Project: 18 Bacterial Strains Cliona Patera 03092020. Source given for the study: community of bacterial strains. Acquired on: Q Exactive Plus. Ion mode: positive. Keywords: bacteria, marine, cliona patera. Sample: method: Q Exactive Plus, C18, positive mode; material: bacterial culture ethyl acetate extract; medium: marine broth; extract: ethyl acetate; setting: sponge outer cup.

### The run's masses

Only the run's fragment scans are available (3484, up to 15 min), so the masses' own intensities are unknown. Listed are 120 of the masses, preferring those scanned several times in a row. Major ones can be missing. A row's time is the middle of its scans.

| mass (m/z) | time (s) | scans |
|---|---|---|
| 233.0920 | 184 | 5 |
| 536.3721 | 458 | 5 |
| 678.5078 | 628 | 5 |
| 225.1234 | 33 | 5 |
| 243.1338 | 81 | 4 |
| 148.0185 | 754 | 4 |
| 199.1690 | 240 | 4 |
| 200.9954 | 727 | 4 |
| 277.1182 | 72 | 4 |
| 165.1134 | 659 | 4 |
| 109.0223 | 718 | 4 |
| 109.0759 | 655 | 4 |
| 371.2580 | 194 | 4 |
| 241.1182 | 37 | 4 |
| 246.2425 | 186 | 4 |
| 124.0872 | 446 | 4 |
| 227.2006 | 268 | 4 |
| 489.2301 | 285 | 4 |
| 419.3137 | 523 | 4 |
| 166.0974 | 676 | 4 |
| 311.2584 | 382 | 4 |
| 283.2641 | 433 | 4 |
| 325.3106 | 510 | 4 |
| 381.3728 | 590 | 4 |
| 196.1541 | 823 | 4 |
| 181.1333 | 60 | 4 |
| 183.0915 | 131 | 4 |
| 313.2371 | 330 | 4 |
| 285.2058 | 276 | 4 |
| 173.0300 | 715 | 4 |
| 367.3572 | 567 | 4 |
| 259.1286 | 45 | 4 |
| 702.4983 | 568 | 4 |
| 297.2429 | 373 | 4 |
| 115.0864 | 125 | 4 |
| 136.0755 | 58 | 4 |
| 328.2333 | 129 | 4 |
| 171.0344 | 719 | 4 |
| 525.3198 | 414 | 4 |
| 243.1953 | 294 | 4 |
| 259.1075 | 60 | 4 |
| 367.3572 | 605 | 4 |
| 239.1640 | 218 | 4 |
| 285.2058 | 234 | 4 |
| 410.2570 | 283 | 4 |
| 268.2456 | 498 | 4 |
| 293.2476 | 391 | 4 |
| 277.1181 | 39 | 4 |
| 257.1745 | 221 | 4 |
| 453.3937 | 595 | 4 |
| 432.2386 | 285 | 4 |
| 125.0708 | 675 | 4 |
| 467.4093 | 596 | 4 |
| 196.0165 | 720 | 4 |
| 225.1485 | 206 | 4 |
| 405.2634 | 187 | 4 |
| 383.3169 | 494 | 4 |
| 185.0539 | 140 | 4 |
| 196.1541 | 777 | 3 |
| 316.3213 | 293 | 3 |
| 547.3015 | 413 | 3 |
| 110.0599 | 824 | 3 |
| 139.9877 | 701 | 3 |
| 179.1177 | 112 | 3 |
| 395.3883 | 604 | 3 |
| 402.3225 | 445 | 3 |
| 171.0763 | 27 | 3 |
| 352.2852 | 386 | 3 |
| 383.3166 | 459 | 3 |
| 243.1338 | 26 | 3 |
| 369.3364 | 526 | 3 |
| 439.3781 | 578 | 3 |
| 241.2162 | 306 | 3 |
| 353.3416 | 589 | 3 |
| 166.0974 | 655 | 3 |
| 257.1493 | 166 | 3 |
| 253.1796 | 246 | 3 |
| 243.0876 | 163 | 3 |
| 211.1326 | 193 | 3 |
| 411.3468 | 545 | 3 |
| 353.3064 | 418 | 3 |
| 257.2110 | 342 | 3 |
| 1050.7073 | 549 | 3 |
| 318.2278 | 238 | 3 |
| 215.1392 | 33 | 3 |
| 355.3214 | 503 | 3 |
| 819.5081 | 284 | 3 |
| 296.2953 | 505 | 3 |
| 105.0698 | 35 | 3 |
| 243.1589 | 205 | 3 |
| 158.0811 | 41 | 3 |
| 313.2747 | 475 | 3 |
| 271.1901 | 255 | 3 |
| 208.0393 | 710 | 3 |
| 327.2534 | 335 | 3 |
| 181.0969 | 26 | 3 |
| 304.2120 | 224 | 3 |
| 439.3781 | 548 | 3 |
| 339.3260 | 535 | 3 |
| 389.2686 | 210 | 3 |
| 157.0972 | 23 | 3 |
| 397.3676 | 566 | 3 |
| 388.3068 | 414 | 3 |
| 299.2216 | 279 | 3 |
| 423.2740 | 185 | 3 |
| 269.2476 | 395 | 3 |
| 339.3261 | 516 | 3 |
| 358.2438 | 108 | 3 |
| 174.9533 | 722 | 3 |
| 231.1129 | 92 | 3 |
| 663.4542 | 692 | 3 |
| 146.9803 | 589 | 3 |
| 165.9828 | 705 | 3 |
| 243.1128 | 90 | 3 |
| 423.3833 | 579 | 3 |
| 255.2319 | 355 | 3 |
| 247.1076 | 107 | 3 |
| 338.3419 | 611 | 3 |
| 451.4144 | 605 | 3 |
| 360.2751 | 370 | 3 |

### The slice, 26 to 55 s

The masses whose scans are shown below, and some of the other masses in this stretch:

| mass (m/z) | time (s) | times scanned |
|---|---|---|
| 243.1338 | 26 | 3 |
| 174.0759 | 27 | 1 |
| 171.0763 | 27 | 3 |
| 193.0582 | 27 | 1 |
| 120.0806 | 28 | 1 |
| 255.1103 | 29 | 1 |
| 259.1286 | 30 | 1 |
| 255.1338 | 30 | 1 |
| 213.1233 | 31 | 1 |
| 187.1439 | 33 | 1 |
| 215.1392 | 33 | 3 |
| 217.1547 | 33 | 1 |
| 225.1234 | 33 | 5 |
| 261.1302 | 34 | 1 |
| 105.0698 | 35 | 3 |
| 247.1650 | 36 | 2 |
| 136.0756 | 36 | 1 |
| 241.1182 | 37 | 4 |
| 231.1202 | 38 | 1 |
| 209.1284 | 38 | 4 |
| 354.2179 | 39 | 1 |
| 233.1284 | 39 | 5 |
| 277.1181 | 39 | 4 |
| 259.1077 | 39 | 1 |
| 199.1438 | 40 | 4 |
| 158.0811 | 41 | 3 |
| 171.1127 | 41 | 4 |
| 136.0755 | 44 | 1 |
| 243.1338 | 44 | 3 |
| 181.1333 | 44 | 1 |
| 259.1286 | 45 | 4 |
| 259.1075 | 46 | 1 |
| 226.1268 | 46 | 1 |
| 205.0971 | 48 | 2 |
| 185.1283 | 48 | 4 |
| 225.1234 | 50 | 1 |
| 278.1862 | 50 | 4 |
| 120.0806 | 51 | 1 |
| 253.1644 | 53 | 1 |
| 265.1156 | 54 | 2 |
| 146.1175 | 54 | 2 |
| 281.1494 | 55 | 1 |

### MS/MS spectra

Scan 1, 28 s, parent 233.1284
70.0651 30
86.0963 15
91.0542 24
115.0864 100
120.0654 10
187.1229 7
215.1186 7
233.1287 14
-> [M+H]+ of C13H16N2O2, probably N-(2-oxopiperidin-3-yl)-2-phenylacetamide, O=C(Cc1ccccc1)NC1CCCNC1=O. Likely class: Carboxylic acids and derivatives.
Peak assignments: 70.0651 C4H8N+; 86.0963 C5H12N+; 91.0542 C7H7+ benzyl/tropylium; 115.0864 C5H11N2O+ from *NC1CCCNC1=O; 187.1229 C12H15N2+ loss of CH2O2; 215.1186 C13H15N2O+ loss of H2O; 233.1287 C13H17N2O2+ precursor
Possible structures for C13H16N2O2 [M+H]+ (probability): N-(2-oxopiperidin-3-yl)-2-phenylacetamide, O=C(Cc1ccccc1)NC1CCCNC1=O 0.72; other 0.28

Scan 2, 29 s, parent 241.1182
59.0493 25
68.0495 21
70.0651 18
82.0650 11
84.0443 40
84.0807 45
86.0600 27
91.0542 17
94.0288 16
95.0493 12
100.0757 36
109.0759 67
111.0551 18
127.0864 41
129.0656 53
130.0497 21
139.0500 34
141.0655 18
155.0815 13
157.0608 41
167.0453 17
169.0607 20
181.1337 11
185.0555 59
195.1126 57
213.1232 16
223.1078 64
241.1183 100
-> The ion is C11H17N2O4+.
Peak assignments: 59.0493 C3H7O+; 68.0495 C4H6N+; 70.0651 C4H8N+; 82.0650 C5H8N+; 84.0443 C4H6NO+; 84.0807 C5H10N+; 86.0600 C4H8NO+; 91.0542 C7H7+; 94.0288 C5H4NO+; 95.0493 C6H7O+; 100.0757 C5H10NO+; 109.0759 C6H9N2+; 111.0551 C5H7N2O+; 127.0864 C6H11N2O+; 129.0656 C5H9N2O2+; 130.0497 C5H8NO3+; 139.0500 C6H7N2O2+; 141.0655 C6H9N2O2+; 155.0815 C7H11N2O2+ loss of C4H6O2; 157.0608 C6H9N2O3+ loss of C5H8O; 167.0453 C7H7N2O3+ loss of C4H10O; 169.0607 C7H9N2O3+ loss of C4H8O; 185.0555 C7H9N2O4+ loss of C4H8; 195.1126 C10H15N2O2+ loss of CH2O2; 213.1232 C10H17N2O3+ loss of CO; 223.1078 C11H15N2O3+ loss of H2O; 241.1183 C11H17N2O4+ precursor

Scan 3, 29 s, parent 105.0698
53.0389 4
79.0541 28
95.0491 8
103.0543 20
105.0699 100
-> The ion is C8H9+. Possibly formed in the source.
Peak assignments: 53.0389 C4H5+ loss of C4H4; 79.0541 C6H7+ loss of C2H2; 105.0699 C8H9+ precursor

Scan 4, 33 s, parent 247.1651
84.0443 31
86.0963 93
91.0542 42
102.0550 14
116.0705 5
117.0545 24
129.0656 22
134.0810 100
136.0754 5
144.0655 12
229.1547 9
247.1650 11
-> The ion is C11H23N2O4+. Likely class: Carboxylic acids and derivatives.
Peak assignments: 84.0443 C4H6NO+; 86.0963 C5H12N+; 91.0542 C7H7+; 102.0550 C4H8NO2+; 116.0705 C5H10NO2+; 117.0545 C5H9O3+; 129.0656 C5H9N2O2+; 134.0810 C5H12NO3+; 136.0754 C8H10NO+; 144.0655 C6H10NO3+; 229.1547 C11H21N2O3+ loss of H2O; 247.1650 C11H23N2O4+ precursor

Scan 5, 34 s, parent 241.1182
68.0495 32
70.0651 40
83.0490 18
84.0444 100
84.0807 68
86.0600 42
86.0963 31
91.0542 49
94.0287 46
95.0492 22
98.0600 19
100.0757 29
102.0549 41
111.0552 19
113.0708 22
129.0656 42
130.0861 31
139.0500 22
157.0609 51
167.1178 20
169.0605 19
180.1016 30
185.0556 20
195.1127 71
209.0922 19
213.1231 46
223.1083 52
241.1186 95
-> The ion is C11H17N2O4+. Likely class: Carboxylic acids and derivatives.
Peak assignments: 68.0495 C4H6N+; 70.0651 C4H8N+; 83.0490 C5H7O+; 84.0444 C4H6NO+; 84.0807 C5H10N+; 86.0600 C4H8NO+; 86.0963 C5H12N+; 91.0542 C7H7+; 94.0287 C5H4NO+; 95.0492 C6H7O+; 98.0600 C5H8NO+; 100.0757 C5H10NO+; 102.0549 C4H8NO2+; 111.0552 C5H7N2O+; 113.0708 C5H9N2O+; 129.0656 C5H9N2O2+; 130.0861 C6H12NO2+; 139.0500 C6H7N2O2+; 157.0609 C6H9N2O3+ loss of C5H8O; 167.1178 C9H15N2O+ loss of C2H2O3; 169.0605 C7H9N2O3+ loss of C4H8O; 180.1016 C10H14NO2+ loss of CH3NO2; 185.0556 C7H9N2O4+ loss of C4H8; 195.1127 C10H15N2O2+ loss of CH2O2; 209.0922 C10H13N2O3+ loss of CH4O; 213.1231 C10H17N2O3+ loss of CO; 223.1083 C11H15N2O3+ loss of H2O; 241.1186 C11H17N2O4+ precursor

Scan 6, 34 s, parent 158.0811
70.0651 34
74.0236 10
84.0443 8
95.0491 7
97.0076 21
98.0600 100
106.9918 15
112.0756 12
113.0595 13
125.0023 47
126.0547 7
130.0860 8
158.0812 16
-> The ion is C7H12NO3+. Likely class: Carboxylic acids and derivatives.
Peak assignments: 70.0651 C4H8N+ loss of C3H4O3; 74.0236 C2H4NO2+ loss of C5H8O; 84.0443 C4H6NO+ loss of C3H6O2; 95.0491 C6H7O+ loss of CH5NO2; 98.0600 C5H8NO+ loss of C2H4O2; 112.0756 C6H10NO+ loss of CH2O2; 113.0595 C6H9O2+ loss of CH3NO; 126.0547 C6H8NO2+ loss of CH4O; 130.0860 C6H12NO2+ loss of CO; 158.0812 C7H12NO3+ precursor

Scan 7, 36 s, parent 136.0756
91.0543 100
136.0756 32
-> The ion is C8H10NO+. Likely class: Benzene and substituted derivatives.
Peak assignments: 91.0543 C7H7+ loss of CH3NO; 136.0756 C8H10NO+ precursor

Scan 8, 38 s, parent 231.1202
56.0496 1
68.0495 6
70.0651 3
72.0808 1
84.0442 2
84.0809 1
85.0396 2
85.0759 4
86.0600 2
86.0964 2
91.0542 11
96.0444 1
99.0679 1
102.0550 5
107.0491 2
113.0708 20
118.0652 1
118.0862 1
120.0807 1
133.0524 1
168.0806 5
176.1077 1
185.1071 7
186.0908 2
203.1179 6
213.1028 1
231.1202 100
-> Fragments with one fitting formula: 118.0652 C8H8N+, 113.0708 C5H9N2O+, 91.0542 C7H7+, 86.0964 C5H12N+, 86.0600 C4H8NO+, 85.0759 C4H9N2+, 85.0396 C3H5N2O+, 84.0442 C4H6NO+, 72.0808 C4H10N+, 70.0651 C4H8N+, 68.0495 C4H6N+. Often a marker: 91.0542 (benzyl or tropylium), 70.0651 (proline immonium); isomers are possible.

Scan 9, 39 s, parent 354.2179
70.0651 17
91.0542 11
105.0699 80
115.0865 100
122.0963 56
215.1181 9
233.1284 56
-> C21H28N3O2+; most likely C21H27N3O2 as [M+H]+. No structure assigned.
Peak assignments: 70.0651 C4H8N+; 91.0542 C7H7+; 105.0699 C8H9+; 115.0865 C5H11N2O+; 122.0963 C8H12N+; 215.1181 C13H15N2O+; 233.1284 C13H17N2O2+
Possible structures for C21H27N3O2 [M+H]+ (probability): NCCCC(NC(=O)Cc1ccccc1)C(=O)NCCc1ccccc1 (in silico) 0.12; other 0.88

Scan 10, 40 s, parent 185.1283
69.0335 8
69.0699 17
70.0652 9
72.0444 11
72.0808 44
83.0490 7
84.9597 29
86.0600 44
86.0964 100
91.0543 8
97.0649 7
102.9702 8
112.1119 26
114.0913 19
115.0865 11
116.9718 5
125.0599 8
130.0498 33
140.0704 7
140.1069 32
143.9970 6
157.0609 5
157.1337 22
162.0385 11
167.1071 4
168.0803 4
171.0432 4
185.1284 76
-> Ion formula probably C9H17N2O2+. Likely class: Carboxylic acids and derivatives.
Peak assignments: 69.0335 C4H5O+; 69.0699 C5H9+; 70.0652 C4H8N+; 72.0444 C3H6NO+; 72.0808 C4H10N+; 83.0490 C5H7O+; 86.0600 C4H8NO+ loss of C5H9NO; 86.0964 C5H12N+ loss of C4H5NO2; 91.0543 C7H7+; 97.0649 C6H9O+ loss of C3H8N2O; 112.1119 C7H14N+ loss of C2H3NO2; 114.0913 C6H12NO+ loss of C3H5NO; 115.0865 C5H11N2O+ loss of C4H6O; 125.0599 C7H9O2+ loss of C2H8N2; 140.0704 C7H10NO2+ loss of C2H7N; 140.1069 C8H14NO+ loss of CH3NO; 157.1337 C8H17N2O+ loss of CO; 185.1284 C9H17N2O2+ precursor

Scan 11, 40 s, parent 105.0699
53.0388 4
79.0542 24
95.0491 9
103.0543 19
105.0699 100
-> The ion is C8H9+. Possibly formed in the source.
Peak assignments: 53.0388 C4H5+ loss of C4H4; 79.0542 C6H7+ loss of C2H2; 105.0699 C8H9+ precursor

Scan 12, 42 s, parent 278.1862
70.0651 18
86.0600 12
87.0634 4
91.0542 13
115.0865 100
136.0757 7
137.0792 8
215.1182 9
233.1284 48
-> Neutral losses: C2H7N to 233.1284. Fragments with one fitting formula: 115.0865 C5H11N2O+, 91.0542 C7H7+, 86.0600 C4H8NO+, 70.0651 C4H8N+. Often a marker: 70.0651 (proline immonium); isomers are possible. Formula candidates: C15H24N3O2+, score 0.45.

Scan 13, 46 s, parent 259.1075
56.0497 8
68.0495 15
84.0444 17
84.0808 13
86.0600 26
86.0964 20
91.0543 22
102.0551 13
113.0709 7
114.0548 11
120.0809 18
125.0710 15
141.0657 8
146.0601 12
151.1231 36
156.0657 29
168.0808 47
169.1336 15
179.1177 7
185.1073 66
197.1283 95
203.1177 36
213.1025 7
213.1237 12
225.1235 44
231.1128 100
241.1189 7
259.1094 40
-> The ion is C14H15N2O3+.
Peak assignments: 56.0497 C3H6N+; 68.0495 C4H6N+; 84.0444 C4H6NO+; 84.0808 C5H10N+; 86.0600 C4H8NO+; 91.0543 C7H7+; 102.0551 C4H8NO2+; 113.0709 C5H9N2O+; 114.0548 C5H8NO2+; 120.0809 C8H10N+; 125.0710 C6H9N2O+; 141.0657 C6H9N2O2+; 146.0601 C9H8NO+; 156.0657 C7H10NO3+; 168.0808 C12H10N+ loss of C2H5NO3; 185.1073 C12H13N2+ loss of C2H2O3; 203.1177 C12H15N2O+ loss of C2O2; 213.1025 C13H13N2O+ loss of CH2O2; 231.1128 C13H15N2O2+ loss of CO; 259.1094 C14H15N2O3+ precursor

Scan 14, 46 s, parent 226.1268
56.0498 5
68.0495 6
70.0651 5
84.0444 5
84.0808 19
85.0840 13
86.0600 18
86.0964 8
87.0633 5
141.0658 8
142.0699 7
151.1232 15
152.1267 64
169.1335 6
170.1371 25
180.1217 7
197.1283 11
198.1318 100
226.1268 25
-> The ion is C11H17N2O3+. What was isolated is the M+1 isotope of that ion.

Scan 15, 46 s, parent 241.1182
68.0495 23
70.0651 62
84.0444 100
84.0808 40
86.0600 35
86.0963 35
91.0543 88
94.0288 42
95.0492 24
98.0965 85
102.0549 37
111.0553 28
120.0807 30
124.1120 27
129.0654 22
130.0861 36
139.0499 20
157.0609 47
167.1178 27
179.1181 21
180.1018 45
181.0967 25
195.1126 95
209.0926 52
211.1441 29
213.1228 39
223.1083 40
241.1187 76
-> The ion is C11H17N2O4+. Likely class: Carboxylic acids and derivatives.
Peak assignments: 68.0495 C4H6N+; 70.0651 C4H8N+; 84.0444 C4H6NO+; 84.0808 C5H10N+; 86.0600 C4H8NO+; 86.0963 C5H12N+; 91.0543 C7H7+; 94.0288 C5H4NO+; 95.0492 C6H7O+; 98.0965 C6H12N+; 102.0549 C4H8NO2+; 111.0553 C5H7N2O+; 120.0807 C8H10N+; 124.1120 C8H14N+; 129.0654 C5H9N2O2+; 130.0861 C6H12NO2+; 139.0499 C6H7N2O2+; 157.0609 C6H9N2O3+ loss of C5H8O; 167.1178 C9H15N2O+ loss of C2H2O3; 179.1181 C10H15N2O+ loss of CH2O3; 180.1018 C10H14NO2+ loss of CH3NO2; 181.0967 C9H13N2O2+ loss of C2H4O2; 195.1126 C10H15N2O2+ loss of CH2O2; 209.0926 C10H13N2O3+ loss of CH4O; 213.1228 C10H17N2O3+ loss of CO; 223.1083 C11H15N2O3+ loss of H2O; 241.1187 C11H17N2O4+ precursor

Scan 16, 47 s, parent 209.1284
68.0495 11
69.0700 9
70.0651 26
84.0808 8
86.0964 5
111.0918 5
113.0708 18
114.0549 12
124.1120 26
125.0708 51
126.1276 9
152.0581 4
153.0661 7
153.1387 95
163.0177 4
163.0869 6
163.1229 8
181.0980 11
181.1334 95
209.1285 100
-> The ion is C11H17N2O2+.
Peak assignments: 68.0495 C4H6N+; 69.0700 C5H9+; 70.0651 C4H8N+; 84.0808 C5H10N+; 86.0964 C5H12N+; 111.0918 C6H11N2+ loss of C5H6O2; 113.0708 C5H9N2O+ loss of C6H8O; 114.0549 C5H8NO2+ loss of C6H9N; 124.1120 C8H14N+ loss of C3H3NO2; 125.0708 C6H9N2O+ loss of C5H8O; 126.1276 C8H16N+ loss of C3HNO2; 153.0661 C7H9N2O2+ loss of C4H8; 153.1387 C9H17N2+ loss of C2O2; 163.0869 C9H11N2O+ loss of C2H6O; 163.1229 C10H15N2+ loss of CH2O2; 181.0980 C9H13N2O2+ loss of C2H4; 181.1334 C10H17N2O+ loss of CO; 209.1285 C11H17N2O2+ precursor

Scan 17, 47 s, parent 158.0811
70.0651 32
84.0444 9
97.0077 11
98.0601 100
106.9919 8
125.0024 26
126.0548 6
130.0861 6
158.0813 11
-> The ion is C7H12NO3+. Likely class: Carboxylic acids and derivatives.
Peak assignments: 70.0651 C4H8N+ loss of C3H4O3; 84.0444 C4H6NO+ loss of C3H6O2; 98.0601 C5H8NO+ loss of C2H4O2; 126.0548 C6H8NO2+ loss of CH4O; 130.0861 C6H12NO2+ loss of CO; 158.0813 C7H12NO3+ precursor

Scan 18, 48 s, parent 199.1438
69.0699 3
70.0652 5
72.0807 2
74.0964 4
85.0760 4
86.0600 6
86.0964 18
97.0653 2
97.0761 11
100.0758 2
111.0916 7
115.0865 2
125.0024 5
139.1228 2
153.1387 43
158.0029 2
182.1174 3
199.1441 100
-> Ion formula probably C10H19N2O2+.
Peak assignments: 69.0699 C5H9+; 70.0652 C4H8N+; 72.0807 C4H10N+; 74.0964 C4H12N+; 85.0760 C4H9N2+; 86.0600 C4H8NO+; 86.0964 C5H12N+; 97.0653 C6H9O+; 97.0761 C5H9N2+; 100.0758 C5H10NO+ loss of C5H9NO; 111.0916 C6H11N2+ loss of C4H8O2; 115.0865 C5H11N2O+ loss of C5H8O; 139.1228 C8H15N2+ loss of C2H4O2; 153.1387 C9H17N2+ loss of CH2O2; 182.1174 C10H16NO2+ loss of NH3; 199.1441 C10H19N2O2+ precursor

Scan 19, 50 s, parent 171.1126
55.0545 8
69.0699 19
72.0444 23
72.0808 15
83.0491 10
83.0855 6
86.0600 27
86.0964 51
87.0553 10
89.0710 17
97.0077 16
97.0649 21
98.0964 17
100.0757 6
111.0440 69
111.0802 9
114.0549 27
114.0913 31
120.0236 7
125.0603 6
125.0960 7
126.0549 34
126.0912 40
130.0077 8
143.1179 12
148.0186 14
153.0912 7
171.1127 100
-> Ion formula probably C8H15N2O2+.
Peak assignments: 55.0545 C4H7+; 69.0699 C5H9+; 72.0444 C3H6NO+ loss of C5H9NO; 72.0808 C4H10N+ loss of C4H5NO2; 83.0491 C5H7O+ loss of C3H8N2O; 83.0855 C6H11+ loss of C2H4N2O2; 86.0600 C4H8NO+ loss of C4H7NO; 86.0964 C5H12N+ loss of C3H3NO2; 87.0553 C3H7N2O+ loss of C5H8O; 89.0710 C3H9N2O+ loss of C5H6O; 97.0649 C6H9O+ loss of C2H6N2O; 98.0964 C6H12N+ loss of C2H3NO2; 100.0757 C5H10NO+ loss of C3H5NO; 111.0440 C6H7O2+ loss of C2H8N2; 111.0802 C7H11O+ loss of CH4N2O; 114.0549 C5H8NO2+ loss of C3H7N; 114.0913 C6H12NO+ loss of C2H3NO; 125.0603 C7H9O2+ loss of CH6N2; 126.0549 C6H8NO2+ loss of C2H7N; 126.0912 C7H12NO+ loss of CH3NO; 143.1179 C7H15N2O+ loss of CO; 171.1127 C8H15N2O2+ precursor

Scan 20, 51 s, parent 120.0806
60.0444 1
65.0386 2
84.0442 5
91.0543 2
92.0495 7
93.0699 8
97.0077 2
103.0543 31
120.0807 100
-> The ion is C8H10N+.
Peak assignments: 65.0386 C5H5+ loss of C3H5N; 91.0543 C7H7+ loss of CH3N; 92.0495 C6H6N+ loss of C2H4; 93.0699 C7H9+ loss of HCN; 103.0543 C8H7+ loss of NH3; 120.0807 C8H10N+ precursor

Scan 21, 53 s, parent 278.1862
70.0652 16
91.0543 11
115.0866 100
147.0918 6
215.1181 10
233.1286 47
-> Formula only (level 4): C15H23N3O2, [M+H]+.
Peak assignments: 70.0652 C4H8N+; 91.0543 C7H7+; 115.0866 C5H11N2O+; 147.0918 C9H11N2+; 215.1181 C13H15N2O+; 233.1286 C13H17N2O2+ loss of C2H7N

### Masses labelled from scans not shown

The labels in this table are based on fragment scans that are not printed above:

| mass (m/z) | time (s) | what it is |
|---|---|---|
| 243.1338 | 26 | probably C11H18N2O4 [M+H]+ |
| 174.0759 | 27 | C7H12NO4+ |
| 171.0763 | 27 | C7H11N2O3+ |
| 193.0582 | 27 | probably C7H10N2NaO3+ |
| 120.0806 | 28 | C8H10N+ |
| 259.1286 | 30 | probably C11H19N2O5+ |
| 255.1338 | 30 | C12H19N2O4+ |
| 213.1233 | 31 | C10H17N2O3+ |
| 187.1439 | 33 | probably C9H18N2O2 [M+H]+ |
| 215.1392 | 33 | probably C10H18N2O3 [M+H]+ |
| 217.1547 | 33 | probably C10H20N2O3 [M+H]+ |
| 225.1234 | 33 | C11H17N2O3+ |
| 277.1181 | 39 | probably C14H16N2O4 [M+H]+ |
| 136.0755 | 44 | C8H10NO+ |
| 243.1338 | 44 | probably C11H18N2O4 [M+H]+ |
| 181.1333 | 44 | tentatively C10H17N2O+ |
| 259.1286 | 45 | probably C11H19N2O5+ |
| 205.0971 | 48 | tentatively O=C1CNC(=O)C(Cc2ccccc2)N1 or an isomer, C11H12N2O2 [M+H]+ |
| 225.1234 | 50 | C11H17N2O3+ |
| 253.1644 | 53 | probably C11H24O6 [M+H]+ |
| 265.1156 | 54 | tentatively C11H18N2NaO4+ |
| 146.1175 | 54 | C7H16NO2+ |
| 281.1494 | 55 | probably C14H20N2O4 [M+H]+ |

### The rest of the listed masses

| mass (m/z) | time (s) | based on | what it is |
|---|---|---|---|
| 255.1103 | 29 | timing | probably [M+K]+ of the molecule that gives 217.1547 (C10H20N2O3) |
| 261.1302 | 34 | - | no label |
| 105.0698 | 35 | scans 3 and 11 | C8H9+ |
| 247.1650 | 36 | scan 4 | C11H23N2O4+ |
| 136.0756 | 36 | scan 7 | C8H10NO+ |
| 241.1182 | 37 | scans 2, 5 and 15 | C11H17N2O4+ |
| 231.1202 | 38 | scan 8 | no label |
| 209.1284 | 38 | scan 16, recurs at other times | C11H17N2O2+ (perhaps background, or a peak's tail) |
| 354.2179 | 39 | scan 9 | probably C21H27N3O2 [M+H]+ |
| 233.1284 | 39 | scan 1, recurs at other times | likely N-(2-oxopiperidin-3-yl)-2-phenylacetamide, C13H16N2O2 [M+H]+ (perhaps background, or a peak's tail) |
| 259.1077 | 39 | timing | probably [M+H-H2O]+ of the molecule that gives 277.1181 (C14H16N2O4) |
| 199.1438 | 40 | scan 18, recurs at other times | tentatively C10H19N2O2+ (perhaps background, or a peak's tail) |
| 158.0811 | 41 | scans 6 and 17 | C7H12NO3+ |
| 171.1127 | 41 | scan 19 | tentatively C8H15N2O2+ |
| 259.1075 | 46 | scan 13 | C14H15N2O3+ |
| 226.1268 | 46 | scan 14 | perhaps an isotope peak of C11H17N2O3+ |
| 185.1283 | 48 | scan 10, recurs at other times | tentatively C9H17N2O2+ (perhaps background, or a peak's tail) |
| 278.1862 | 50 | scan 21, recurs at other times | probably C15H23N3O2 [M+H]+ (perhaps background, or a peak's tail) |
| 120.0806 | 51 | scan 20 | C8H10N+ |

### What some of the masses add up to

- At 33 s, 2 masses probably come from one molecule, C10H20N2O3: 217.1547 [M+H]+ and 255.1103 [M+K]+.
- At 39 s, 2 masses probably come from one molecule, C14H16N2O4: 277.1181 [M+H]+ and 259.1077 [M+H-H2O]+.